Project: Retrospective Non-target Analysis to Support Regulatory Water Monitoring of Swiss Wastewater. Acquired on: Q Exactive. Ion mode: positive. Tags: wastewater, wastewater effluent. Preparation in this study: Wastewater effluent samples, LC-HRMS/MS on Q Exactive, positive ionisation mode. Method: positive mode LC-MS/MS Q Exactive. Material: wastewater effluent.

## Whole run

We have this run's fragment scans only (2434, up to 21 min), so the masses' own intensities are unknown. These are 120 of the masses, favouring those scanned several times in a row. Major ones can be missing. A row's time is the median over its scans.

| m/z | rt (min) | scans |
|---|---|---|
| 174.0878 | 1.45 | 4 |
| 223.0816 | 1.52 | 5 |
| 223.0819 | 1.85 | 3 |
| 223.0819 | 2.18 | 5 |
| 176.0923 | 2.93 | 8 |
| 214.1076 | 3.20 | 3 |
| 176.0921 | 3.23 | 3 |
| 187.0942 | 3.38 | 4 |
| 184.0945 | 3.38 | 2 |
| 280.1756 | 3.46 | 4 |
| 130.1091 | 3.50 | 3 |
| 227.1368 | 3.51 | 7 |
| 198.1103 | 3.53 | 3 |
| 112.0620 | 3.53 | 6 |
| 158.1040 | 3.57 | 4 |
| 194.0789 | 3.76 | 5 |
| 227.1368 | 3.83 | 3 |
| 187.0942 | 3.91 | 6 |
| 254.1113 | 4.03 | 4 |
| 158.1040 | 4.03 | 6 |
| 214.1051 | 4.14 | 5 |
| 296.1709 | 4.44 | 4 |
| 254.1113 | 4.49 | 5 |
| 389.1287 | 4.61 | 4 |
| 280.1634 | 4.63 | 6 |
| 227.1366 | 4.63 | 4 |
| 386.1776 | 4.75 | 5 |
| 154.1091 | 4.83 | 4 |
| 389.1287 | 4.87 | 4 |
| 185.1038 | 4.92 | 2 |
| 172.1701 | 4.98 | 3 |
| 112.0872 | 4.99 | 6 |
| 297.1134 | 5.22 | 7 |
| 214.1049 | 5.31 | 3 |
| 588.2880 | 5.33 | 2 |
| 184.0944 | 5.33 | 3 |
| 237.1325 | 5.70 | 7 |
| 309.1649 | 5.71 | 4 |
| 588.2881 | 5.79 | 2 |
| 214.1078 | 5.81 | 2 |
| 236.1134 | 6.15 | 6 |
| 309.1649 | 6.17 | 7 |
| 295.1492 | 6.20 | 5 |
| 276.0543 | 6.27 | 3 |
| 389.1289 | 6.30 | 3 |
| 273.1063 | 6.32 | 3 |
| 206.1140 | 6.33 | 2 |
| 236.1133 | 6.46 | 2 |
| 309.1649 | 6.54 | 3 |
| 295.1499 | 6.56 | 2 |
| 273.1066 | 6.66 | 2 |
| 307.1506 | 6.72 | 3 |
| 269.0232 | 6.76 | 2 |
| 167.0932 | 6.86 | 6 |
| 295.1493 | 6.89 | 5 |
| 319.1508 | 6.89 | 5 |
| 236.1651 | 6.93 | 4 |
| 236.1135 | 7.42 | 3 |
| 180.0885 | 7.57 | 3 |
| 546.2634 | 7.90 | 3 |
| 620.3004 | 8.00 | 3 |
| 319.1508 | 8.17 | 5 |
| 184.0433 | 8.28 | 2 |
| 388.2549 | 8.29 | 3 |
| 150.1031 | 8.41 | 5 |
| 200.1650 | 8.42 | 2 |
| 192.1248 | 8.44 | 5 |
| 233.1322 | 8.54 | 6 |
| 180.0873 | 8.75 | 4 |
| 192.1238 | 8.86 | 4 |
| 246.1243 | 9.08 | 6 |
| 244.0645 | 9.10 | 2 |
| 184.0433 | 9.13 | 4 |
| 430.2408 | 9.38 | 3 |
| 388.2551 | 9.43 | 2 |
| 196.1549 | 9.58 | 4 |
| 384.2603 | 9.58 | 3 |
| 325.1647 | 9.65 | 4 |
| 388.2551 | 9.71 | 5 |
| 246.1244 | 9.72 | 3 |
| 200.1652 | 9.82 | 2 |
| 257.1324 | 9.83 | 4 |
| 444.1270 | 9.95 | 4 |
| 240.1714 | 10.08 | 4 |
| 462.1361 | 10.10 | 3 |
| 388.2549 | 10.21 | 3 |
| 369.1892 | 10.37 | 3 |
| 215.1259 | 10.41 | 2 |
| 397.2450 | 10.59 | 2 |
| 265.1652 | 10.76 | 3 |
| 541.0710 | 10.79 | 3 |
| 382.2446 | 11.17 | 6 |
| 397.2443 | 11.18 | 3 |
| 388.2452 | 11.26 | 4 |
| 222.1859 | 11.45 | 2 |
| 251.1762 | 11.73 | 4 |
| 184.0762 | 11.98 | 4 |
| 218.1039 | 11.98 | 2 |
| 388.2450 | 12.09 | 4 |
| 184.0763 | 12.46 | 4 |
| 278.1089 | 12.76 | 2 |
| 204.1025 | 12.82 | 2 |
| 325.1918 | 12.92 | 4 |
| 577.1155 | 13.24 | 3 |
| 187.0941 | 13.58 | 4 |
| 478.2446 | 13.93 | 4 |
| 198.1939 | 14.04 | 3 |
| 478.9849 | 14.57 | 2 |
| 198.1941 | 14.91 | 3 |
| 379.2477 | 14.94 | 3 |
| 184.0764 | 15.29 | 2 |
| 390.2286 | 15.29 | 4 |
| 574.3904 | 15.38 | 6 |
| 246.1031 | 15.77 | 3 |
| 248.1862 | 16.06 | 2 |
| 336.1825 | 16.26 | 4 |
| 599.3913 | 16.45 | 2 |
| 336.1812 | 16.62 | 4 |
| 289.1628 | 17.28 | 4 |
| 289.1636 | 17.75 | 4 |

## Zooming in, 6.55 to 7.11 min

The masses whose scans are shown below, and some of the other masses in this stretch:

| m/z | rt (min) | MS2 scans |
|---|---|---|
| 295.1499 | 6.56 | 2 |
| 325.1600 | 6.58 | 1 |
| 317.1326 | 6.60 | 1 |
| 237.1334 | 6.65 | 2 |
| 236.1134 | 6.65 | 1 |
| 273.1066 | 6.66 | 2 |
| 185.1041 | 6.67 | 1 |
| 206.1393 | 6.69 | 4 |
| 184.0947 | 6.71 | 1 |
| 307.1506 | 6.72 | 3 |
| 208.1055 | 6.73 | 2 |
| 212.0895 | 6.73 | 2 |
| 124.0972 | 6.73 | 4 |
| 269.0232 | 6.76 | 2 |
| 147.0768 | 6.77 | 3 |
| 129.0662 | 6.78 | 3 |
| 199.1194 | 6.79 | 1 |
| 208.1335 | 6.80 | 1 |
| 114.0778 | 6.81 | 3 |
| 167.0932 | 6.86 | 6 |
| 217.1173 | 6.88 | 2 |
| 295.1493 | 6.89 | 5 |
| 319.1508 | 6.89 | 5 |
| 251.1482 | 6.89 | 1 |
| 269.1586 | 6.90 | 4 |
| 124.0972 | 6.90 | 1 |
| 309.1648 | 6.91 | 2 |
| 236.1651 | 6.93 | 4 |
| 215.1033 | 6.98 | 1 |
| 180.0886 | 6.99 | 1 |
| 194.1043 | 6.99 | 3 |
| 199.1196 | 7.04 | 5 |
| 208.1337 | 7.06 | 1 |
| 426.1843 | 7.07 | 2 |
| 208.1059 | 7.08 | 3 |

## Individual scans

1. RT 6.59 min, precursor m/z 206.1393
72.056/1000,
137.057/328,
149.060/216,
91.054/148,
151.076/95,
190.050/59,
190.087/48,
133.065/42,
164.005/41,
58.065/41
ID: By mass alone: 72.056 C2H6N3+. Formula: undetermined. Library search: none.

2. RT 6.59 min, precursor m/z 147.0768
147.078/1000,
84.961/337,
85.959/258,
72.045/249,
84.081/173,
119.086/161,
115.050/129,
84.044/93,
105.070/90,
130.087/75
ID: Likely formula C5H10N2O3 ([M+H]+, ion C5H11N2O3+).

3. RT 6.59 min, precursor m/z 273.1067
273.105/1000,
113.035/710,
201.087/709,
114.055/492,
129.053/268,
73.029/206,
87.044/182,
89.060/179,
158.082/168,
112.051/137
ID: By mass alone: 158.082 C7H12NO3+, 114.055 C5H8NO2+, 113.035 C4H5N2O2+, 112.051 C4H6N3O+, 89.060 C4H9O2+, 87.044 C4H7O2+, 73.029 C3H5O2+. Tentative formulas, best first: C9H18N2NaO6+ 0.10. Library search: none.

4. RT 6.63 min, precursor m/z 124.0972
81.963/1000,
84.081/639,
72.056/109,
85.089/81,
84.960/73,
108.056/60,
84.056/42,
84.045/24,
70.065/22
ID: Formula: undetermined. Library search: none.

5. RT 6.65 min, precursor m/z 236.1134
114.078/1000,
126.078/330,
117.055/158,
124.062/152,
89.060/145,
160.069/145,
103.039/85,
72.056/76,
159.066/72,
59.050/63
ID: Best ion formula, uncertain: C9H18NO6+. This scan alone may not settle the call. Some main peaks are unassigned, so the spectrum may be mixed.

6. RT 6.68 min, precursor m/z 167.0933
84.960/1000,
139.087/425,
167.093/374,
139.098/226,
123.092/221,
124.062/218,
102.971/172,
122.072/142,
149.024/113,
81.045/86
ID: Best ion formula, uncertain: C7H11N4O+.

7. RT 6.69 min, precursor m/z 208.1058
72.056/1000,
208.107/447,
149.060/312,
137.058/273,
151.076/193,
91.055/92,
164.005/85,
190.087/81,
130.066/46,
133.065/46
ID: By mass alone: 72.056 C2H6N3+. Formula: undetermined. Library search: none.

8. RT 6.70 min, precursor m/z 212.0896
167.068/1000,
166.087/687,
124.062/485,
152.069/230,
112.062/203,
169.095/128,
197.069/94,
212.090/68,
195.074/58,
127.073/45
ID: Mass differences fit CH3NO to 167.068, C2H4O2 to 152.069. Formula: undetermined. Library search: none.

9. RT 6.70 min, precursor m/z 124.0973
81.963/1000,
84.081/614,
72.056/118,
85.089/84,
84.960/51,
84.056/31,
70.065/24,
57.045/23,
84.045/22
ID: Formula: undetermined. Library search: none.

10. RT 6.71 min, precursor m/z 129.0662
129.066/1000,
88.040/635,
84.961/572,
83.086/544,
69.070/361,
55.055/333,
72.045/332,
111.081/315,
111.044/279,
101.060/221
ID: The ion is C5H9N2O2+.

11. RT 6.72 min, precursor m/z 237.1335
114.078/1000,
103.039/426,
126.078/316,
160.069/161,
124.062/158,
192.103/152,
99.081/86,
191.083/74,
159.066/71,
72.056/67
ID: By mass alone: 103.039 C4H7O3+, 99.081 C6H11O+, 72.056 C2H6N3+. Formula: undetermined. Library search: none.

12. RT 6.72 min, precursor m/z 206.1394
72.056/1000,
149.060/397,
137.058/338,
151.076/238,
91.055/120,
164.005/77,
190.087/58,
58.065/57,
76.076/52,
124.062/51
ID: By mass alone: 76.076 C3H10NO+, 72.056 C2H6N3+, 58.065 C3H8N+. Formula: undetermined. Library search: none.

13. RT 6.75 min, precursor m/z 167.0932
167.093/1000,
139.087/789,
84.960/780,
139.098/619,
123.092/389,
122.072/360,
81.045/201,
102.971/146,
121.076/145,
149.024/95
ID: Best ion formula, uncertain: C7H11N4O+.

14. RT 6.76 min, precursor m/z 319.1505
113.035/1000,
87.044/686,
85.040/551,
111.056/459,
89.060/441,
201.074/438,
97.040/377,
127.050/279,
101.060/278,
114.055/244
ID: Likely formula C13H22N2O7 ([M+H]+, ion C13H23N2O7+).
Annotated peaks: 127.050 = C5H7N2O2+ | 114.055 = C5H8NO2+ | 113.035 = C4H5N2O2+ | 111.056 = C5H7N2O+ | 101.060 = C5H9O2+ | 97.040 = C4H5N2O+ | 89.060 = C4H9O2+ | 87.044 = C4H7O2+ | 85.040 = C3H5N2O+

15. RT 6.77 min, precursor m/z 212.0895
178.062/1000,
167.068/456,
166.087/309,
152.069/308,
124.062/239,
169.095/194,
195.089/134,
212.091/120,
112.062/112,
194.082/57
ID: Mass differences fit CH3NO to 167.068, C2H4O2 to 152.069. Formula: undetermined. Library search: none.

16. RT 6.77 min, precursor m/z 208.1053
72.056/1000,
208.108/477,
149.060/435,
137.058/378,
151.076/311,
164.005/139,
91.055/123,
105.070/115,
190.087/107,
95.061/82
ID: By mass alone: 95.061 C5H7N2+, 72.056 C2H6N3+. Formula: undetermined. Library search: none.

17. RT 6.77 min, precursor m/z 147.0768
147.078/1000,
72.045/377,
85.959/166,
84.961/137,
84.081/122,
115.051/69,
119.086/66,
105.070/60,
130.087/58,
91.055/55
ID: Likely formula C5H10N2O3 ([M+H]+, ion C5H11N2O3+).

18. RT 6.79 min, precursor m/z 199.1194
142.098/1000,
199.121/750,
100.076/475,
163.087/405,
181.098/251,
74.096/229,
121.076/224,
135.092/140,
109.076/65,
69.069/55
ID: By mass alone: 142.098 C6H12N3O+, 135.092 C8H11N2+, 121.076 C7H9N2+, 109.076 C6H9N2+, 100.076 C5H10NO+. Formula: undetermined. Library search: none.

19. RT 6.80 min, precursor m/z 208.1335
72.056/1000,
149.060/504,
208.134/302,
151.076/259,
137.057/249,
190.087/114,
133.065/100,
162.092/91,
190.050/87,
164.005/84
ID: The ion is C12H18NO2+. This scan alone may not settle the call.

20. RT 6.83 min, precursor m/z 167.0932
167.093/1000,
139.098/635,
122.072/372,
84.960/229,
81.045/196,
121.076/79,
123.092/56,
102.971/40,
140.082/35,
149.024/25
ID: [M+H]+ of C7H10N4O; best candidate, uncertain: 4-amino-5-formamidomethyl-2-methylpyrimidine, Cc1ncc(CNC=O)c(N)n1.
Annotated peaks: 167.093 = precursor | 140.082 = C6H10N3O+ | 139.098 = C6H11N4+ | 122.072 = C6H8N3+ | 81.045 = C4H5N2+
Ranked candidates for C7H10N4O [M+H]+: 4-amino-5-formamidomethyl-2-methylpyrimidine, Cc1ncc(CNC=O)c(N)n1 (0.63) | something else (0.37)

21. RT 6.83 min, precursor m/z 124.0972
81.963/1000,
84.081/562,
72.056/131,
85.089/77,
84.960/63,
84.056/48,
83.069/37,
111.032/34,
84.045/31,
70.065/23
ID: Formula: undetermined. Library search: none.

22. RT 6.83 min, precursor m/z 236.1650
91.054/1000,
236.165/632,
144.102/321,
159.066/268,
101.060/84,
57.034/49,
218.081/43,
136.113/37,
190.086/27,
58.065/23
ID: Likely formula C14H22NO2 ([M]+, ion C14H22NO2+).
Annotated peaks: 236.165 = precursor | 144.102 = C7H14NO2+ | 101.060 = C5H9O2+ | 91.054 = C7H7+ | 57.034 = C3H5O+
Ranked candidates for C14H22NO2 [M]+: C[N+](C)(CCCCC(=O)O)Cc1ccccc1 (in silico) (0.17) | something else (0.83)

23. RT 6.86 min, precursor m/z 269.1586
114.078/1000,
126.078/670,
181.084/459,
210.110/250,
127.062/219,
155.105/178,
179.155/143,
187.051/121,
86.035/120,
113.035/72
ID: Formula: undetermined. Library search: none.

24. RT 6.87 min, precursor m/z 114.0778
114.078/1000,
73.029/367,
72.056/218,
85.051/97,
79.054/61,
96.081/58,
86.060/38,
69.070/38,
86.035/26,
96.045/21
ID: Likely formula C3H7N5 ([M+H]+, ion C3H8N5+).

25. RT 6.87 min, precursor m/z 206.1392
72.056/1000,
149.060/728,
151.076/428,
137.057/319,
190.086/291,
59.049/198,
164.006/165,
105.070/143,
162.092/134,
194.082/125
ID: Best ion formula, uncertain: C9H20NO4+. This spectrum alone may not be enough to confirm it. Some main peaks are unassigned, so the spectrum may be mixed.

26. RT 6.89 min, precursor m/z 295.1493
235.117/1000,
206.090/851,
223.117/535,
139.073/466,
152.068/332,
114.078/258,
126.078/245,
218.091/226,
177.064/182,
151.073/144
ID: Formula: undetermined. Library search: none.

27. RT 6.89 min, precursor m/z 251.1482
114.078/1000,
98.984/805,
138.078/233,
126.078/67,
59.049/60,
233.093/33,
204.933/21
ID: By mass alone: 59.049 C3H7O+. Formula: undetermined. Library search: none.

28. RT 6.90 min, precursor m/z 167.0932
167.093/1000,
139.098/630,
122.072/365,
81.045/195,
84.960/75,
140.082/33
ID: [M+H]+ of C7H10N4O; best candidate, uncertain: 4-amino-5-formamidomethyl-2-methylpyrimidine, Cc1ncc(CNC=O)c(N)n1.
Annotated peaks: 167.093 = precursor | 140.082 = C6H10N3O+ | 139.098 = C6H11N4+ | 122.072 = C6H8N3+ | 81.045 = C4H5N2+
Ranked candidates for C7H10N4O [M+H]+: 4-amino-5-formamidomethyl-2-methylpyrimidine, Cc1ncc(CNC=O)c(N)n1 (0.65) | something else (0.35)

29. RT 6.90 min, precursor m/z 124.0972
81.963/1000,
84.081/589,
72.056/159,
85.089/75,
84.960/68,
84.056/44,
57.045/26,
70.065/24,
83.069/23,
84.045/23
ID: Formula: undetermined. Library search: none.

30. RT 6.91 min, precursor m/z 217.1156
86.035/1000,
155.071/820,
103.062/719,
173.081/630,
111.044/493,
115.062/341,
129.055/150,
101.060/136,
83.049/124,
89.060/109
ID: By mass alone: 89.060 C4H9O2+. Formula: undetermined. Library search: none.

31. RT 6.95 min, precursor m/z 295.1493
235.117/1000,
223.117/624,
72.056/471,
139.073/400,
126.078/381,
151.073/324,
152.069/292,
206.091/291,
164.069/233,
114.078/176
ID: By mass alone: 72.056 C2H6N3+. Formula: undetermined. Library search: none.

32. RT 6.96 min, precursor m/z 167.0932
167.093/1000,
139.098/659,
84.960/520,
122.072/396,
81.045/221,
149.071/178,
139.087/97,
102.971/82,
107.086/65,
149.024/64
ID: [M+H]+ of C7H10N4O; best candidate, uncertain: 4-amino-5-formamidomethyl-2-methylpyrimidine, Cc1ncc(CNC=O)c(N)n1.
Annotated peaks: 167.093 = precursor | 139.098 = C6H11N4+ | 122.072 = C6H8N3+ | 81.045 = C4H5N2+
Ranked candidates for C7H10N4O [M+H]+: 4-amino-5-formamidomethyl-2-methylpyrimidine, Cc1ncc(CNC=O)c(N)n1 (0.58) | something else (0.42)

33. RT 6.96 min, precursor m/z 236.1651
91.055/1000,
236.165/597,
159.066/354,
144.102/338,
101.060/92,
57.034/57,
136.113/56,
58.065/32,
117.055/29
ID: The ion is C14H22NO2+.
Annotated peaks: 236.165 = precursor | 144.102 = C7H14NO2+ | 136.113 = C9H14N+ | 101.060 = C5H9O2+ | 91.055 = C7H7+ | 57.034 = C3H5O+
Ranked candidates for C14H22NO2 [M]+: C[N+](C)(CCCCC(=O)O)Cc1ccccc1 (in silico) (0.17) | something else (0.83)

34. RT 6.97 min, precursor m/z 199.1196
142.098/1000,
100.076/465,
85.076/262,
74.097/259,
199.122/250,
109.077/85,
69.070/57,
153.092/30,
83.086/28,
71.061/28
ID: [M+H]+ of C8H14N4O2; best candidate, uncertain: Mebicar, CN1C(=O)N(C)C2C1N(C)C(=O)N2C. Likely class: Azolidines.
Annotated peaks: 142.098 = C6H12N3O+ | 109.077 = C6H9N2+ | 100.076 = C5H10NO+ | 85.076 = C4H9N2+ | 74.097 = C4H12N+ | 69.070 = C5H9+
Ranked candidates for C8H14N4O2 [M+H]+: Mebicar, CN1C(=O)N(C)C2C1N(C)C(=O)N2C (0.57) | something else (0.43)

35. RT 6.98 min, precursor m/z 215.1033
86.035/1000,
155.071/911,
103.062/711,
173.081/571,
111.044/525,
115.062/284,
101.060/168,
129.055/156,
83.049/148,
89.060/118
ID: By mass alone: 173.081 C8H13O4+, 155.071 C8H11O3+, 129.055 C6H9O3+, 111.044 C6H7O2+, 101.060 C5H9O2+, 89.060 C4H9O2+, 83.049 C5H7O+. Formula: undetermined. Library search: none.

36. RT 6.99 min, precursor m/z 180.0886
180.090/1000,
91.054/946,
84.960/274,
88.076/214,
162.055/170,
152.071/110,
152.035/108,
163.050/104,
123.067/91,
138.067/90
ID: Tentative formulas, best first: C7H10N5O+ 0.77. Top candidate: [M+H]+ of C7H9N5O. Assuming C7H10N5O+: fragments: 138.067 C6H8N3O+, 123.067 C5H7N4+. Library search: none.

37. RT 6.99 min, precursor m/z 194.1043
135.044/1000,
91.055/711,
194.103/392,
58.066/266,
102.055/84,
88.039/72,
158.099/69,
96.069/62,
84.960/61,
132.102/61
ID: Best ion formula, uncertain: C8H12N5O+. This spectrum alone may not be enough to confirm it.

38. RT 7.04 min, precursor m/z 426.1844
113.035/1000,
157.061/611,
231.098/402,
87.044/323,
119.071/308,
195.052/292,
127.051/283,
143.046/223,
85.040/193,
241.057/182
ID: By mass alone: 157.061 C6H9N2O3+, 143.046 C5H7N2O3+, 127.051 C5H7N2O2+, 119.071 C5H11O3+, 113.035 C4H5N2O2+, 87.044 C4H7O2+, 85.040 C3H5N2O+. Formula: undetermined. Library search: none.

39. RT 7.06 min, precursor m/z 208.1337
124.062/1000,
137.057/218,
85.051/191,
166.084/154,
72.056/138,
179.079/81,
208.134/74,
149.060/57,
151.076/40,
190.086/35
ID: The ion is C12H18NO2+. This scan alone may not settle the call. Some main peaks are unassigned, so the spectrum may be mixed.

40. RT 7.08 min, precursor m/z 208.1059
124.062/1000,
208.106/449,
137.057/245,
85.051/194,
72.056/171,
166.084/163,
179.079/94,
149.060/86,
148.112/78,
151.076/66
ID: By mass alone: 72.056 C2H6N3+. Formula: undetermined. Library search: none.

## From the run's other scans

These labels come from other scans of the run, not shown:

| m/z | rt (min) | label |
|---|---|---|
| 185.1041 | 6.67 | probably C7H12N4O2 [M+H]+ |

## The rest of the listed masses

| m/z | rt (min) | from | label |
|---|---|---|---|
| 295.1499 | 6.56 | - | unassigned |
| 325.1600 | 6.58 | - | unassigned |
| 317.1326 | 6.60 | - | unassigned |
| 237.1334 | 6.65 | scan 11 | unassigned |
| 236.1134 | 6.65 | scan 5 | tentatively C9H18NO6+ (the spectrum may be mixed) |
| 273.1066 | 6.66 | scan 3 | unassigned |
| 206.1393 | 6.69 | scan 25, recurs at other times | tentatively C9H20NO4+ (the spectrum may be mixed) (perhaps background, or a peak's tail) |
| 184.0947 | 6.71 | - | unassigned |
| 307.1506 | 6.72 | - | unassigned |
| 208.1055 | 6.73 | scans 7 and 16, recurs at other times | unassigned (perhaps background, or a peak's tail) |
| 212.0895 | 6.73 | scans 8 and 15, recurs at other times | unassigned (perhaps background, or a peak's tail) |
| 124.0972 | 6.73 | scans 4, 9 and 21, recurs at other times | unassigned (perhaps background, or a peak's tail) |
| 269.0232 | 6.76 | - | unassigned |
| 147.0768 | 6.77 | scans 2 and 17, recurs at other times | probably C5H10N2O3 [M+H]+ (perhaps background, or a peak's tail) |
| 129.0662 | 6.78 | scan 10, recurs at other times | probably C5H9N2O2+ (perhaps background, or a peak's tail) |
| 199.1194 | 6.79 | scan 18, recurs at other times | unassigned (perhaps background, or a peak's tail) |
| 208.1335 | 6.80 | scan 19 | probably C12H18NO2+ |
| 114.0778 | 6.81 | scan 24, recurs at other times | probably C3H7N5 [M+H]+ (perhaps background, or a peak's tail) |
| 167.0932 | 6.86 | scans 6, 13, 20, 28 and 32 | tentatively 4-amino-5-formamidomethyl-2-methylpyrimidine, C7H10N4O [M+H]+ |
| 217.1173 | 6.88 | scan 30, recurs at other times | unassigned (perhaps background, or a peak's tail) |
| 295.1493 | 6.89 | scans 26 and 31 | unassigned |
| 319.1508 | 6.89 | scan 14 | probably C13H22N2O7 [M+H]+ |
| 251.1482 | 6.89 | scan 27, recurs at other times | unassigned (perhaps background, or a peak's tail) |
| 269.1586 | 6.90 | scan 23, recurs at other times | unassigned (perhaps background, or a peak's tail) |
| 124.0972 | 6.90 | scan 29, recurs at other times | unassigned (perhaps background, or a peak's tail) |
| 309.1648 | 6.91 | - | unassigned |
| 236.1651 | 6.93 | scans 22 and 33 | probably C14H22NO2 [M]+ |
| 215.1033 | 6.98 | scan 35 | unassigned |
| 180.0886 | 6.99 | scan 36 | unassigned |
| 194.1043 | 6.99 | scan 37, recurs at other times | tentatively C8H12N5O+ (perhaps background, or a peak's tail) |
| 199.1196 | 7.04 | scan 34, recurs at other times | tentatively Mebicar, C8H14N4O2 [M+H]+ (perhaps background, or a peak's tail) |
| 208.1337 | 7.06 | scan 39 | probably C12H18NO2+ (the spectrum may be mixed) |
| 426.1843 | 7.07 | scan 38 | unassigned |
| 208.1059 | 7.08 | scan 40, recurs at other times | unassigned (perhaps background, or a peak's tail) |